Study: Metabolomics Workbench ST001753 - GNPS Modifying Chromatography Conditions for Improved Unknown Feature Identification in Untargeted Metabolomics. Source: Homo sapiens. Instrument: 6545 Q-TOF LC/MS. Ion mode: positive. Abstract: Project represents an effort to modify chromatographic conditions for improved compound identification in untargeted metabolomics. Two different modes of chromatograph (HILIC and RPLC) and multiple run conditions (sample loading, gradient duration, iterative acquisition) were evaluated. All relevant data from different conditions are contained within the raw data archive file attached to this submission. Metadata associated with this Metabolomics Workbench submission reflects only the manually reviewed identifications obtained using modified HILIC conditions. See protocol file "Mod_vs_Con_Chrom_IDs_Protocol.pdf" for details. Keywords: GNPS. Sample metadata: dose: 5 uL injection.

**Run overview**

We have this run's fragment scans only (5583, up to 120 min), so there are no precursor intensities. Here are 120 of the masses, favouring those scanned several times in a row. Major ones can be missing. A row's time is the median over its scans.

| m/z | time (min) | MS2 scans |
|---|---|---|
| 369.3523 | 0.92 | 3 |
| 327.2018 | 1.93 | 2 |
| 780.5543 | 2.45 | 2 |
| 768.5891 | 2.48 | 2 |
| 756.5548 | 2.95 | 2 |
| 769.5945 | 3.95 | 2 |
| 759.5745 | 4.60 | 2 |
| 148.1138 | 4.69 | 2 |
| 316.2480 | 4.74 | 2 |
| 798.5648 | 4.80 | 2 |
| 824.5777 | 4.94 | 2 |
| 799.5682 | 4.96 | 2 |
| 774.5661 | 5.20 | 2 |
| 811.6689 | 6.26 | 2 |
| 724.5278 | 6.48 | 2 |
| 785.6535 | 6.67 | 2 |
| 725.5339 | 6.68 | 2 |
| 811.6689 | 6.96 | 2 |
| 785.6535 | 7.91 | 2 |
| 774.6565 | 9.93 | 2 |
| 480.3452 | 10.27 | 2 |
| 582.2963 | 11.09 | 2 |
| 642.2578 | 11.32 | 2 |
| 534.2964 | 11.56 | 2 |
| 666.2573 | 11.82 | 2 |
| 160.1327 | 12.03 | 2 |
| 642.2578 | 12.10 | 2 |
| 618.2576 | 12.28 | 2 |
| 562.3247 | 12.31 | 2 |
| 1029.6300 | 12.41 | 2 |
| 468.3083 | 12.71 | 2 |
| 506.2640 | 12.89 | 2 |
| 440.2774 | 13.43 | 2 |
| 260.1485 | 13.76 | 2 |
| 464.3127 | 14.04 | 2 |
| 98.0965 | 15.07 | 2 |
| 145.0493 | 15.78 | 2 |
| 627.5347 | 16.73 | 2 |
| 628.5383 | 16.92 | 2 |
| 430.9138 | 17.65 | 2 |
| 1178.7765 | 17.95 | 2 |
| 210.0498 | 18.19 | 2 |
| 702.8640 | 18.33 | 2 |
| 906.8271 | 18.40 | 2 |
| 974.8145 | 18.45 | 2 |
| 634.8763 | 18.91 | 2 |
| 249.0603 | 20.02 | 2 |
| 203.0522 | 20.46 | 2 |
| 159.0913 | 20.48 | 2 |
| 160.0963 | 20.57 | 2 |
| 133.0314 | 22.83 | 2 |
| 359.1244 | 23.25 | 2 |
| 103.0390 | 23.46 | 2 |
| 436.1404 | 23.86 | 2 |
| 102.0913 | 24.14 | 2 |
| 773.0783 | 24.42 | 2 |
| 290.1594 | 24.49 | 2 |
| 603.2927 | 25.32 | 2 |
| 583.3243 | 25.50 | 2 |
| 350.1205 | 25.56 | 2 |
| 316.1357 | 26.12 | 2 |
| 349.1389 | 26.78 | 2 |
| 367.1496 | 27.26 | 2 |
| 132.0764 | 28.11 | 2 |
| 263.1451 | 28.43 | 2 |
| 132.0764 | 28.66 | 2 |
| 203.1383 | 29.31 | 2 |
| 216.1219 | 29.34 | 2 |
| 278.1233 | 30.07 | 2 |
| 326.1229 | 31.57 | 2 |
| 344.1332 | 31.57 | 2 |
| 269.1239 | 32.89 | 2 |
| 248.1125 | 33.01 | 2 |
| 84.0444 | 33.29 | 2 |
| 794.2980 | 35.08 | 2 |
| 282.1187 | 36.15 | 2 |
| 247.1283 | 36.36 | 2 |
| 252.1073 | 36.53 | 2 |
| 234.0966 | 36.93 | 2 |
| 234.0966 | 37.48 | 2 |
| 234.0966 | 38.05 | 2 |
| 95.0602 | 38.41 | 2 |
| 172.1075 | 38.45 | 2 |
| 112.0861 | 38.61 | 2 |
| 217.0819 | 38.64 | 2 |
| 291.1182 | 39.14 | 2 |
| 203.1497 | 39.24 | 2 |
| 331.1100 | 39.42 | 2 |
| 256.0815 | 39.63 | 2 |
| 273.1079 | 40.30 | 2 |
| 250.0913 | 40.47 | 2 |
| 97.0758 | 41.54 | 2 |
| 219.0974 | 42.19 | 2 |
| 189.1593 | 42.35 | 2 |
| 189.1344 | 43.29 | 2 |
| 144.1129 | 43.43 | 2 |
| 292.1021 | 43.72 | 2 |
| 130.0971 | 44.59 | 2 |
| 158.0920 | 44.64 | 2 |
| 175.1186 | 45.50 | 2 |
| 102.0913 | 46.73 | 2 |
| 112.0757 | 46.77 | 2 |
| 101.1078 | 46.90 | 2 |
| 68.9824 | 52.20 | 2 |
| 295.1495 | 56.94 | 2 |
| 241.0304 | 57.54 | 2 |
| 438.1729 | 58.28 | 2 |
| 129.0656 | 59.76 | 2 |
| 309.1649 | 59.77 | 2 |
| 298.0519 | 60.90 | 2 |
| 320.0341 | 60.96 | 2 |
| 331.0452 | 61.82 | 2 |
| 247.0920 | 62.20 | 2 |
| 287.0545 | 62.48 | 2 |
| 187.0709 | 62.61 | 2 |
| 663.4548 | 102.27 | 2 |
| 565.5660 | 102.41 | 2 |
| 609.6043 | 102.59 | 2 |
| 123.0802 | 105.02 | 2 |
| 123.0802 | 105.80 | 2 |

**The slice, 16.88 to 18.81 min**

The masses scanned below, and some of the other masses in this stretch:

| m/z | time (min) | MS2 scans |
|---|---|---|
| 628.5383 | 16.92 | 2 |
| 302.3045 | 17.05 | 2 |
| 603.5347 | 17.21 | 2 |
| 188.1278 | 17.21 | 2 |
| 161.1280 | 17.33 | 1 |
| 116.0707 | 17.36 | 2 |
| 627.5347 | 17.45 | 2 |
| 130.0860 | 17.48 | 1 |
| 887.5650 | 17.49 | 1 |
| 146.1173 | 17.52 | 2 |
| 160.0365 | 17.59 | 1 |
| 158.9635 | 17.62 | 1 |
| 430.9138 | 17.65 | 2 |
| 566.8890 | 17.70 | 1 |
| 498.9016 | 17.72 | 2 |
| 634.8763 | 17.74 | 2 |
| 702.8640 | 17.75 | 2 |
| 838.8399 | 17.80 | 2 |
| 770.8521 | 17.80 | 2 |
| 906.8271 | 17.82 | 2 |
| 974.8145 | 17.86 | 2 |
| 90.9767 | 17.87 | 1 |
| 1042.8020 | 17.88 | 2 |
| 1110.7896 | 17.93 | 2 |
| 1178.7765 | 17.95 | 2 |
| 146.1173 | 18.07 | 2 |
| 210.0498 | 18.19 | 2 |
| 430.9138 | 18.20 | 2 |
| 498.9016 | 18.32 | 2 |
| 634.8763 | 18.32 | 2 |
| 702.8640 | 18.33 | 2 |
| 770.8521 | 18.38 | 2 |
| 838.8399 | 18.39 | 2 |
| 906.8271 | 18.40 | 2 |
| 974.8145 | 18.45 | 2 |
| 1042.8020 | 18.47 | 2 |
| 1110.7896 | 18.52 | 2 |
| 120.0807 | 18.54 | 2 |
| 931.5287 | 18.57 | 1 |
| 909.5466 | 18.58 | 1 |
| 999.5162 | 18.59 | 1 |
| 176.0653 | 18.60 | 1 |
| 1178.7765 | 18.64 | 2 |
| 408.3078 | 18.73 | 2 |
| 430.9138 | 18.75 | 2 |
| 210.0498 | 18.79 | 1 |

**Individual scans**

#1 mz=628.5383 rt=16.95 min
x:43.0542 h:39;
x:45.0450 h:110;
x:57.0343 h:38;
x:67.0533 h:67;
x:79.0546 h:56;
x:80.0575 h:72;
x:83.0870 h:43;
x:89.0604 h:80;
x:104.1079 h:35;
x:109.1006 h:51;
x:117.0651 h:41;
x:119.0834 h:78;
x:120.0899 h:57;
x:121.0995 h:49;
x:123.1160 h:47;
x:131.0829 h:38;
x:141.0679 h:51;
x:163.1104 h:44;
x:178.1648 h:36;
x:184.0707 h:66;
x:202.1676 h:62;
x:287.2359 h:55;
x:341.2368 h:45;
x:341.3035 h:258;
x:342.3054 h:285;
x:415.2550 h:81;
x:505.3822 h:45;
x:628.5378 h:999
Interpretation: Fragments with one fitting formula: 123.1160 C9H15+, 117.0651 C4H9N2O2+, 109.1006 C8H13+, 89.0604 C4H9O2+, 79.0546 C6H7+, 67.0533 C5H7+, 57.0343 C3H5O+, 43.0542 C3H7+. Commonly read as 89.0604 (polyethylene glycol unit), though other structures fit.

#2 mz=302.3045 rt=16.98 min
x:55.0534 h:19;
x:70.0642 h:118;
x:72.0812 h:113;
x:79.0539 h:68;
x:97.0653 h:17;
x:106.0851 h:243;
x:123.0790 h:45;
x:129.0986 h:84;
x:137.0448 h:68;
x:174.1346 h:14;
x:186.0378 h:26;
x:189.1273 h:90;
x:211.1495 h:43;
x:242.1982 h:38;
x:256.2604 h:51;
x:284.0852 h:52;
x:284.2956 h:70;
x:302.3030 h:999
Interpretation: Ion C18H40NO2+, likely [M+H]+ of C18H39NO2; structure open.

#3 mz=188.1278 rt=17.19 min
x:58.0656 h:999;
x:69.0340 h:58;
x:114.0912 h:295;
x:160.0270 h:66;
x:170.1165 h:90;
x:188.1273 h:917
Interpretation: The ion is C9H18NO3+. (p = 0.99).
Annotated peaks:
- 58.0656 C3H8N+
- 69.0340 C4H5O+
- 114.0912 C6H12NO+ (loss of C3H6O2)
- 170.1165 C9H16NO2+ (loss of H2O)
- 188.1273 C9H18NO3+ (precursor)

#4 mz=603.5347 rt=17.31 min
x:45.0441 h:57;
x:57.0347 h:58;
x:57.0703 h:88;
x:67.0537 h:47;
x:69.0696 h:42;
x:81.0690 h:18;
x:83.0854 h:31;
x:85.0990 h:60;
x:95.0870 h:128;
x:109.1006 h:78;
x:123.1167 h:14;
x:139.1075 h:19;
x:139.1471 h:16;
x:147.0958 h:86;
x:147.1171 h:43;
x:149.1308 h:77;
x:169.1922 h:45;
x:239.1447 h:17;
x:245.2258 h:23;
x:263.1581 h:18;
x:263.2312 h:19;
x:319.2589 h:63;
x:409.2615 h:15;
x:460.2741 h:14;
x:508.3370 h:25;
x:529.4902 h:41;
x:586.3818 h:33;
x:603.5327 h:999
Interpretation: Best ion formula, uncertain: C39H71O4+.

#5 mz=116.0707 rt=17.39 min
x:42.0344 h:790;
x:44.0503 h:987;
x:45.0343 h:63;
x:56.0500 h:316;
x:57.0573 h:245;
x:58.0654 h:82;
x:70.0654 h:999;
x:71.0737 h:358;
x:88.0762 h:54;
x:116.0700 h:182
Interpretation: The ion is C5H10NO2+. (p = 1.00).
Annotated peaks:
- 42.0344 C2H4N+ (loss of C3H6O2)
- 44.0503 C2H6N+ (loss of C3H4O2)
- 45.0343 C2H5O+ (loss of C3H5NO)
- 56.0500 C3H6N+ (loss of C2H4O2)
- 58.0654 C3H8N+ (loss of C2H2O2)
- 70.0654 C4H8N+ (loss of CH2O2)
- 88.0762 C4H10NO+ (loss of CO)
- 116.0700 C5H10NO2+ (precursor)

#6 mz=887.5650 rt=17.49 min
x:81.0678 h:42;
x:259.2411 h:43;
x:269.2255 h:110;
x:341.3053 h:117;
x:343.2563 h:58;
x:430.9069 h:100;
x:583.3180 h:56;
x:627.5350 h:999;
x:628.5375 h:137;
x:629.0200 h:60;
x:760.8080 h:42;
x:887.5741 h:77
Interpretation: Ion C47H84O13P+, likely [M+H]+ of C47H83O13P; structure open. This scan alone may not settle the call. (p = 0.79).
Annotated peaks:
- 259.2411 C19H31+
- 269.2255 C20H29+
- 341.3053 C21H41O3+
- 627.5350 C41H71O4+

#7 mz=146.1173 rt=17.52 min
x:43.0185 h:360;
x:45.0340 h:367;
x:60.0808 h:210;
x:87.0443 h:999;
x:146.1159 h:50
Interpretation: Ion C7H16NO2+, likely [M]+ of C7H16NO2; structure open. (p = 0.90).
Ranked candidates for C7H16NO2 [M]+:
- Deoxycarnitine, C[N+](C)(C)CCCC(=O)O (0.50)
- Acetylcholine, CC(=O)OCC[N+](C)(C)C (0.10)
- other (0.40)
Annotated peaks:
- 43.0185 C2H3O+
- 45.0340 C2H5O+
- 60.0808 C3H10N+ (loss of C4H6O2)
- 87.0443 C4H7O2+ (loss of C3H9N)
- 146.1159 C7H16NO2+ (precursor)

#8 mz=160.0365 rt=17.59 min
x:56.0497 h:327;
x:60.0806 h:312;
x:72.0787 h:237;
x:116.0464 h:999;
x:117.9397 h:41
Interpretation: Ion C7H7NNaO2+, likely [M+Na]+ of C7H7NO2; structure open. This scan alone may not settle the call. (p = 0.77).
Ranked candidates for C7H7NO2 [M+Na]+:
- 6-methylpyridine-2-carboxylic acid, Cc1cccc(C(=O)O)n1 (0.24)
- 3-Methylpicolinic acid, Cc1cccnc1C(=O)O (0.06)
- 4-methylpyridine-2-carboxylic acid, Cc1ccnc(C(=O)O)c1 (0.03)
- other (0.67)
Annotated peaks:
- 56.0497 C3H6N+
- 116.0464 C6H7NNa+ (loss of CO2)

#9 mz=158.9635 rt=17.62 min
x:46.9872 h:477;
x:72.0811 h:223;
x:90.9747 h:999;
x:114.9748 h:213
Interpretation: Likely salt cluster ion. (p = 0.65)

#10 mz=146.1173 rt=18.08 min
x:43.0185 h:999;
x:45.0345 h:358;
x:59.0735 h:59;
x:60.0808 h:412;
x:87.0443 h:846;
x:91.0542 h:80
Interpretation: Ion C7H16NO2+, likely [M]+ of C7H16NO2; structure open. (p = 0.89).
Ranked candidates for C7H16NO2 [M]+:
- Deoxycarnitine, C[N+](C)(C)CCCC(=O)O (0.49)
- Acetylcholine, CC(=O)OCC[N+](C)(C)C (0.10)
- other (0.41)
Annotated peaks:
- 43.0185 C2H3O+
- 60.0808 C3H10N+ (loss of C4H6O2)
- 87.0443 C4H7O2+ (loss of C3H9N)

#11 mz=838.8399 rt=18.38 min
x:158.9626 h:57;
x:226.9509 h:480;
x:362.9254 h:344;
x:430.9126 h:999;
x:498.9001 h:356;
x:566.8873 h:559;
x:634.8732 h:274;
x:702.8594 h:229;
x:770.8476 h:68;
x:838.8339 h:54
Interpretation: Likely salt cluster ion. (p = 0.92)

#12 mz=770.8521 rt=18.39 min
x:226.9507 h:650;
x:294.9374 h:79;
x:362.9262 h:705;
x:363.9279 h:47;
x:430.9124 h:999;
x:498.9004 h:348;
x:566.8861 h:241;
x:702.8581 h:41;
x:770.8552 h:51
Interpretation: Likely salt cluster ion. (p = 0.90)

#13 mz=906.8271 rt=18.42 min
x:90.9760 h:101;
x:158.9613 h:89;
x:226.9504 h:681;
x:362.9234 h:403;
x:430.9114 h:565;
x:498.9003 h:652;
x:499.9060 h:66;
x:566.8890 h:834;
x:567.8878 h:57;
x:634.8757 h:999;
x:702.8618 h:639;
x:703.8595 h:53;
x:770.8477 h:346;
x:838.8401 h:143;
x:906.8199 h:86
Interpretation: Likely salt cluster ion. (p = 0.70)

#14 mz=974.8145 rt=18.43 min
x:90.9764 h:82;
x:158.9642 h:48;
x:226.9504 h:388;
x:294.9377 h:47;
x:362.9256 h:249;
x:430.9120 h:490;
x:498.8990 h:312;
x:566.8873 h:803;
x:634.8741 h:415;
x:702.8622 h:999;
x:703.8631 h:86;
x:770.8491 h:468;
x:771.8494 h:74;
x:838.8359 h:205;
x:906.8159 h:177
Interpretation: Likely salt cluster ion. (p = 0.73)

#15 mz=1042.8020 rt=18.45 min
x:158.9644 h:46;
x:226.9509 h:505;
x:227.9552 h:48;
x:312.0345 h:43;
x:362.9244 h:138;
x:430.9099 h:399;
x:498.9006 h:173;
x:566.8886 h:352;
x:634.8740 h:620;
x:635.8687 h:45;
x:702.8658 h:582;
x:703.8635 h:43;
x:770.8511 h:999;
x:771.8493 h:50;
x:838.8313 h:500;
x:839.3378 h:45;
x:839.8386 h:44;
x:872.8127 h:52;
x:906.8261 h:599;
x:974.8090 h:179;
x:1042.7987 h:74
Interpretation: Likely salt cluster ion. (p = 0.73)

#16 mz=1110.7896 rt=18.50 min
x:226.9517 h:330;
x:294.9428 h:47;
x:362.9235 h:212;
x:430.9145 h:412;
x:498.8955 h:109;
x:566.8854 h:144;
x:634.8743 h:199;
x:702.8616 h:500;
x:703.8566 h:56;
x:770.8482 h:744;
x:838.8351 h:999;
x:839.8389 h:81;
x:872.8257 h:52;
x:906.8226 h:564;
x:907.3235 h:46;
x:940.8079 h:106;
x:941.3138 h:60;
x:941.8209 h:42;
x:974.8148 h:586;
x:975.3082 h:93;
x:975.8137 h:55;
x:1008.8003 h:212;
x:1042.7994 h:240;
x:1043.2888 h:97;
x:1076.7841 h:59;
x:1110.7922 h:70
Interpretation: Likely salt cluster ion. (p = 0.61)

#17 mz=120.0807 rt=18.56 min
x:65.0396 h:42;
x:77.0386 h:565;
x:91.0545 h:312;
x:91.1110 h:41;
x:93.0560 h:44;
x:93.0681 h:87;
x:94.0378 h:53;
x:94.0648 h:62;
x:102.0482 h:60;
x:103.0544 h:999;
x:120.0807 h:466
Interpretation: The ion is C8H10N+. (p = 1.00).
Annotated peaks:
- 77.0386 C6H5+ (loss of C2H5N)
- 91.0545 C7H7+ (loss of CH3N)
- 94.0648 C6H8N+ (loss of C2H2)
- 103.0544 C8H7+ (loss of NH3)
- 120.0807 C8H10N+ (precursor)

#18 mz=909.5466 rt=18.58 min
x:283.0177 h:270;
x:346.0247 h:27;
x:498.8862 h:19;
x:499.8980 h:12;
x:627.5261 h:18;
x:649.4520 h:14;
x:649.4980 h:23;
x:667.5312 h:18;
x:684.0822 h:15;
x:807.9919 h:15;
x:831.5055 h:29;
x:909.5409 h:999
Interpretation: Ion C47H83NaO13P+, likely [M+Na]+ of C47H83O13P; structure open. (p = 0.84).
Annotated peaks:
- 283.0177 C6H13NaO9P+
- 831.5055 C43H76O13P+ (loss of C4H7Na)
- 909.5409 C47H83NaO13P+ (precursor)

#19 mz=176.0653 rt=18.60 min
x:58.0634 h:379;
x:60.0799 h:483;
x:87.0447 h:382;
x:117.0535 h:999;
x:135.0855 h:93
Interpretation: Fragments with one fitting formula: 117.0535 C5H9O3+.

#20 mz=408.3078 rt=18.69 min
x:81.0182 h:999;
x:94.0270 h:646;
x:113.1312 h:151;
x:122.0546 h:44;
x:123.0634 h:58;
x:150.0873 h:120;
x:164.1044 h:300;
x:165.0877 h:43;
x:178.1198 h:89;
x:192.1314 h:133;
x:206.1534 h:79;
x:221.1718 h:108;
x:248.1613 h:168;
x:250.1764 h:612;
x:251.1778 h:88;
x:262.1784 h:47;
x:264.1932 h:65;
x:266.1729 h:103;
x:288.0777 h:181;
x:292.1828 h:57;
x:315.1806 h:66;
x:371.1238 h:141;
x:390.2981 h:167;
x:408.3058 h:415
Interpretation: Best ion formula, uncertain: C22H43NNaO4+. (p = 0.59).
Annotated peaks:
- 94.0270 C3H5NNaO+
- 164.1044 C8H15NNaO+
- 165.0877 C8H14NaO2+
- 178.1198 C9H17NNaO+
- 206.1534 C13H20NO+
- 248.1613 C13H23NNaO2+
- 250.1764 C13H25NNaO2+
- 262.1784 C14H25NNaO2+
- 264.1932 C14H27NNaO2+
- 266.1729 C13H25NNaO3+
- 390.2981 C22H41NNaO3+ (loss of H2O)
- 408.3058 C22H43NNaO4+ (precursor)

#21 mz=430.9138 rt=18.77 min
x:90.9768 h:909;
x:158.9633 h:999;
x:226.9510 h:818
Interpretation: Likely salt cluster ion. (p = 0.84)

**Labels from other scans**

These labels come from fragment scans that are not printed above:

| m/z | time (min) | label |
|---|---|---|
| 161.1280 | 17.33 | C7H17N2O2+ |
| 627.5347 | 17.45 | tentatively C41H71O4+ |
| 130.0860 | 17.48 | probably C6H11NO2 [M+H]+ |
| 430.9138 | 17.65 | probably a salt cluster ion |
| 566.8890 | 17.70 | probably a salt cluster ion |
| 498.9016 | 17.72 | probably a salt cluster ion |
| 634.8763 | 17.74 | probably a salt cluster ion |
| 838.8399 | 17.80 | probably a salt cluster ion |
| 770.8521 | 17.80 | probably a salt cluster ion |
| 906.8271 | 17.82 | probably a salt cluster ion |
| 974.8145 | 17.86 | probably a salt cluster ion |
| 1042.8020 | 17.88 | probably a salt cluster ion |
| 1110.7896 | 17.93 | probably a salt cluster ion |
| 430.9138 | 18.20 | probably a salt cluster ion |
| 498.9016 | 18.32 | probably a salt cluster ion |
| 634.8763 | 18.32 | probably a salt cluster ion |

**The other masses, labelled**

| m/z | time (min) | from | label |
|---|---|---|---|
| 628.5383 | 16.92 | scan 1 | unknown |
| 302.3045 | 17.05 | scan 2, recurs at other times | probably C18H39NO2 [M+H]+ (perhaps background, or a peak's tail) |
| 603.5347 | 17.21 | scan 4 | tentatively C39H71O4+ |
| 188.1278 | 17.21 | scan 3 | C9H18NO3+ |
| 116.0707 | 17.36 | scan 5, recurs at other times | C5H10NO2+ (perhaps background, or a peak's tail) |
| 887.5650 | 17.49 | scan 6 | probably C47H83O13P [M+H]+ |
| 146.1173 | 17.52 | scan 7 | probably C7H16NO2 [M]+ |
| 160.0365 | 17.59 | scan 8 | probably C7H7NO2 [M+Na]+ |
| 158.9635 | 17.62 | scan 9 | probably a salt cluster ion |
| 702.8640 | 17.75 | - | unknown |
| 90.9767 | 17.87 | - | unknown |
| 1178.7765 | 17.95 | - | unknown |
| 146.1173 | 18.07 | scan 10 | probably C7H16NO2 [M]+ |
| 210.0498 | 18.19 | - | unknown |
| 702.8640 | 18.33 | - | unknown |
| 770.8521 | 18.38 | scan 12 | probably a salt cluster ion |
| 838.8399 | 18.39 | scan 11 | probably a salt cluster ion |
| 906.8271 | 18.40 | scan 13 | probably a salt cluster ion |
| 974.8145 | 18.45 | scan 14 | probably a salt cluster ion |
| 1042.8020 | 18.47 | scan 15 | probably a salt cluster ion |
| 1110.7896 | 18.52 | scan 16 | probably a salt cluster ion |
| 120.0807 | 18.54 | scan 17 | C8H10N+ |
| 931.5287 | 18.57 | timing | probably [M+2Na-H]+ of the molecule that gives 909.5466 (C47H83O13P) |
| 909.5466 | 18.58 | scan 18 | probably C47H83O13P [M+Na]+ |
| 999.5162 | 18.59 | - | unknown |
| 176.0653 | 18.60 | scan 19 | unknown |
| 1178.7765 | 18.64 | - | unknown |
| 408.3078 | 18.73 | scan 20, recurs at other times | tentatively C22H43NNaO4+ (perhaps background, or a peak's tail) |
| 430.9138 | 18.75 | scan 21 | probably a salt cluster ion |
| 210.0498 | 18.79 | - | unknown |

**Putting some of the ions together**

- At 18.58 min, 2 masses probably come from one molecule, C47H83O13P: 909.5466 [M+Na]+ and 931.5287 [M+2Na-H]+.